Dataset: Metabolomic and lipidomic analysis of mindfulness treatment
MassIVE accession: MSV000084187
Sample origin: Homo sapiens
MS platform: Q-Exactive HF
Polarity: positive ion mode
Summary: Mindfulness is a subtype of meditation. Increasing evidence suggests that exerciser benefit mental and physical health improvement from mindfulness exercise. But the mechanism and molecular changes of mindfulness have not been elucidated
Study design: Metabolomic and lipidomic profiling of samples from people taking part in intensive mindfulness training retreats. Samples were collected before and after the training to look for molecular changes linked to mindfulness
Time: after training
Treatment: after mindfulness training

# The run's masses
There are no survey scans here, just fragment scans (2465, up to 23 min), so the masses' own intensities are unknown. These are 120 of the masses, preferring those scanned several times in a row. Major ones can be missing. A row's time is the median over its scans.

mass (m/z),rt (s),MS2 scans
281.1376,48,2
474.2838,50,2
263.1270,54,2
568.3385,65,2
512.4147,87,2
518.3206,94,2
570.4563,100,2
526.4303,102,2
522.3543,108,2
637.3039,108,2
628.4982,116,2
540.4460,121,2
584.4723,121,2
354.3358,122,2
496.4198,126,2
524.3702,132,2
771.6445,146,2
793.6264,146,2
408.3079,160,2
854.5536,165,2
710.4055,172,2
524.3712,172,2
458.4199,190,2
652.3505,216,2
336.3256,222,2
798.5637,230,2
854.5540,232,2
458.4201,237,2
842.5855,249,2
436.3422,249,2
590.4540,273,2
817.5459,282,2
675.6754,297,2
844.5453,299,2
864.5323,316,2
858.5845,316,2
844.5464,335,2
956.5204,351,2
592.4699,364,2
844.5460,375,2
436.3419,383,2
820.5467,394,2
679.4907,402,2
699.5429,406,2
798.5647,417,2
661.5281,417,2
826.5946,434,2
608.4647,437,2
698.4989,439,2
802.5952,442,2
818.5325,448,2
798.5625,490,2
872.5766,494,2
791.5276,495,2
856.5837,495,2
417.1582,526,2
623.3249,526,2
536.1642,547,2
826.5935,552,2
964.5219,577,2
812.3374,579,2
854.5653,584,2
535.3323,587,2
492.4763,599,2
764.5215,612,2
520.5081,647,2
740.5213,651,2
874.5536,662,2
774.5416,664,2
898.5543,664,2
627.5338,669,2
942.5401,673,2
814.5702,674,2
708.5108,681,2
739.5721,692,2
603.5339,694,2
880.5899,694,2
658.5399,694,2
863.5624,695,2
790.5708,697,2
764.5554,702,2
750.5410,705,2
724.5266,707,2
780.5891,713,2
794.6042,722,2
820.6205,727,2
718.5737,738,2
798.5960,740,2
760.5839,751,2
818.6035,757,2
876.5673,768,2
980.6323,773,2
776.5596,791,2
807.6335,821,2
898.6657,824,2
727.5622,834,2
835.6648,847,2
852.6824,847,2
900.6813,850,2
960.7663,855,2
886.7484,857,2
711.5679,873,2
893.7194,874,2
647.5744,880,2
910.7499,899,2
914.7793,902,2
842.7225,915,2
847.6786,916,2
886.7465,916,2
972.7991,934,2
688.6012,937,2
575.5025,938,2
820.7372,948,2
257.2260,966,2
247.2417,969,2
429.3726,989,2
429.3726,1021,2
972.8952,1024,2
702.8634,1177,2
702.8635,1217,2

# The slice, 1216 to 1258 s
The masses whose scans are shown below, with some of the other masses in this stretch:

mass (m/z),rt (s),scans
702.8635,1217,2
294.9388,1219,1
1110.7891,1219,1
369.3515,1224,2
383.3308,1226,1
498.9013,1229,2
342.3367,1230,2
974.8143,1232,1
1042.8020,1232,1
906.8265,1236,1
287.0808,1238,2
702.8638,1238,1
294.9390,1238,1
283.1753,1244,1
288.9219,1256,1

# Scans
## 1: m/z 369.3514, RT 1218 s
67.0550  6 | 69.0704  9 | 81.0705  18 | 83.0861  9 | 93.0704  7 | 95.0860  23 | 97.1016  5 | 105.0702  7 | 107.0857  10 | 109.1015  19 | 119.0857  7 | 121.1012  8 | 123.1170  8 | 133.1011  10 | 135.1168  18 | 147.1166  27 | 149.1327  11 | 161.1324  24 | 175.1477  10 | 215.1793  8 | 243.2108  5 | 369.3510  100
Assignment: Ion formula C27H45+; adduct and structure open. Confidence 1.00. Likely class: Steroids and steroid derivatives.
Annotated peaks:
- m/z 67.0550 C5H7+
- m/z 69.0704 C5H9+
- m/z 81.0705 C6H9+
- m/z 83.0861 C6H11+
- m/z 93.0704 C7H9+
- m/z 95.0860 C7H11+
- m/z 97.1016 C7H13+
- m/z 105.0702 C8H9+
- m/z 107.0857 C8H11+
- m/z 109.1015 C8H13+
- m/z 119.0857 C9H11+
- m/z 121.1012 C9H13+
- m/z 123.1170 C9H15+
- m/z 133.1011 C10H13+
- m/z 135.1168 C10H15+
- m/z 147.1166 C11H15+
- m/z 149.1327 C11H17+
- m/z 161.1324 C12H17+
- m/z 175.1477 C13H19+
- m/z 215.1793 C16H23+
- m/z 243.2108 C18H27+
- m/z 369.3510 C27H45+ (precursor)

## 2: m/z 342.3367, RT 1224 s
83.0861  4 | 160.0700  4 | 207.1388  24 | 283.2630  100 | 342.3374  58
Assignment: Ion formula C21H44NO2+; adduct and structure open. Confidence 0.99. Likely class: Organonitrogen compounds.
Annotated peaks:
- m/z 83.0861 C6H11+
- m/z 283.2630 C18H35O2+ loss of C3H9N
- m/z 342.3374 C21H44NO2+ (precursor)

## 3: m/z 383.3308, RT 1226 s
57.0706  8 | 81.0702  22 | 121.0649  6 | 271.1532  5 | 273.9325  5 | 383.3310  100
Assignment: Best ion formula, uncertain: C27H43O+. Confidence 0.90.
Chance of each structure for C27H42O [M+H]+:
- CCCCCCC1CCC2CC(C3CCc4cc(OC)ccc4C3)CCC2C1 23%
- CC(C)CCCC(C)C1CCC2C3C(C=O)=C4C=CCCC4(C)C3CCC12C 12%
- CC(C)CCCC(C)C1CCC2C3CC=C4C(=O)C=CCC4(C)C3CCC12C 12%
- CC(C)CCCC(C)C1CCC2C3CCC4=CC(=O)C=CC4(C)C3CCC12C 8%
- CC(C)CCCC(C)C1CCC2C3CC(=O)C4=CC=CCC4(C)C3CCC12C 8%
- something else 37%
Annotated peaks:
- m/z 57.0706 C4H9+
- m/z 81.0702 C6H9+
- m/z 121.0649 C8H9O+
- m/z 383.3310 C27H43O+ (precursor)

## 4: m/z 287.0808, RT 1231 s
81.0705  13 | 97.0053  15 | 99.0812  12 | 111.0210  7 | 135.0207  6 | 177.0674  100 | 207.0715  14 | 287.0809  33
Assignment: Tentatively CCC1(COP(C)(=O)OC)COP(C)(=O)OC1 or a related isomer (C9H20O6P2, [M+H]+). Confidence 0.53. Likely class: Organooxygen compounds.
Chance of each structure for C9H20O6P2 [M+H]+:
- CCC1(COP(C)(=O)OC)COP(C)(=O)OC1 45%
- something else 55%
Annotated peaks:
- m/z 81.0705 C6H9+
- m/z 97.0053 CH6O3P+
- m/z 99.0812 C6H11O+
- m/z 111.0210 C2H8O3P+
- m/z 135.0207 C4H8O3P+
- m/z 177.0674 C7H14O3P+
- m/z 287.0809 C9H21O6P2+ (precursor)

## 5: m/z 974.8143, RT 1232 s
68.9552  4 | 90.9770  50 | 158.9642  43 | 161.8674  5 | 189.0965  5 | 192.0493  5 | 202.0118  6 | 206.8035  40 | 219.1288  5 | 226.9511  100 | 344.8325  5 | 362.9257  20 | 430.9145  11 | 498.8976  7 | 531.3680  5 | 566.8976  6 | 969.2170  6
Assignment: Reads as salt cluster ion. Confidence 0.88.

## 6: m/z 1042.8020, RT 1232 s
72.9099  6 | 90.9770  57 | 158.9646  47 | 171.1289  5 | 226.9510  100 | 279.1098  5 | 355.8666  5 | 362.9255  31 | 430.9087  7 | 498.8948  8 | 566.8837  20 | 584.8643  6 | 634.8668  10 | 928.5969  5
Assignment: Reads as salt cluster ion. Confidence 0.90.

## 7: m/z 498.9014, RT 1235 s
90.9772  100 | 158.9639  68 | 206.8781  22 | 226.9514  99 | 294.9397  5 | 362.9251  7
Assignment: Reads as salt cluster ion. Confidence 0.96.

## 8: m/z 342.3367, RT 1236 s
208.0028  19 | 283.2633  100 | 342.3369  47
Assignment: Ion formula C21H44NO2+; adduct and structure open. Confidence 0.94. Likely class: Organonitrogen compounds.
Annotated peaks:
- m/z 283.2633 C18H35O2+ loss of C3H9N
- m/z 342.3369 C21H44NO2+ (precursor)

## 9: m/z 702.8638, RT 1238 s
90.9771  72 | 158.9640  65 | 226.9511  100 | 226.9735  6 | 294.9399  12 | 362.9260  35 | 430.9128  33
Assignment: Reads as salt cluster ion. A better scan would help confirm this. Confidence 0.87.

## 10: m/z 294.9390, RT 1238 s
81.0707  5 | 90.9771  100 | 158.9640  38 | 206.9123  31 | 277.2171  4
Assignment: Reads as salt cluster ion. Confidence 0.65.

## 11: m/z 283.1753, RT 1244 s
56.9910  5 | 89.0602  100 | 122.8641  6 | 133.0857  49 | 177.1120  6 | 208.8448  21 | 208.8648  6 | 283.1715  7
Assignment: Likely Hexaethylene glycol, OCCOCCOCCOCCOCCOCCO or a close isomer (C12H26O7, [M+H]+). Confidence 0.79. Likely class: Organooxygen compounds.
Chance of each structure for C12H26O7 [M+H]+:
- Hexaethylene glycol, OCCOCCOCCOCCOCCOCCO 40%
- something else 60%
Annotated peaks:
- m/z 89.0602 C4H9O2+
- m/z 133.0857 C6H13O3+
- m/z 177.1120 C8H17O4+

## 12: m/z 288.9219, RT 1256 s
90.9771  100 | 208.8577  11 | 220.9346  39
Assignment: Reads as inorganic or metal-containing ion. A better scan would help confirm this. Confidence 0.78.

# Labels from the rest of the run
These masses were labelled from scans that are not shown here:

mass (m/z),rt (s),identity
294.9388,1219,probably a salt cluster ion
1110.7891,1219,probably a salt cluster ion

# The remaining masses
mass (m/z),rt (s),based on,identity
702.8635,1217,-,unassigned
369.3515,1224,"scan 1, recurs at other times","C27H45+ (perhaps background, or a peak's tail)"
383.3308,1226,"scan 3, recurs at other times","tentatively C27H43O+ (perhaps background, or a peak's tail)"
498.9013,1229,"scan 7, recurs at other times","probably a salt cluster ion (perhaps background, or a peak's tail)"
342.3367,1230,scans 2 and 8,C21H44NO2+
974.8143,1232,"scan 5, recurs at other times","probably a salt cluster ion (perhaps background, or a peak's tail)"
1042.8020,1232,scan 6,probably a salt cluster ion
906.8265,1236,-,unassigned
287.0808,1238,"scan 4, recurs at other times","tentatively CCC1(COP(C)(=O)OC)COP(C)(=O)OC1 or an isomer, C9H20O6P2 [M+H]+, usually a lab contaminant (perhaps background, or a peak's tail)"
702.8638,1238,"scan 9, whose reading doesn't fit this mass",unassigned
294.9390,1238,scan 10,probably a salt cluster ion
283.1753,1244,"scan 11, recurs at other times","likely Hexaethylene glycol or an isomer, C12H26O7 [M+H]+, usually a lab contaminant (perhaps background, or a peak's tail)"
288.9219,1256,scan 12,probably an inorganic or metal-containing ion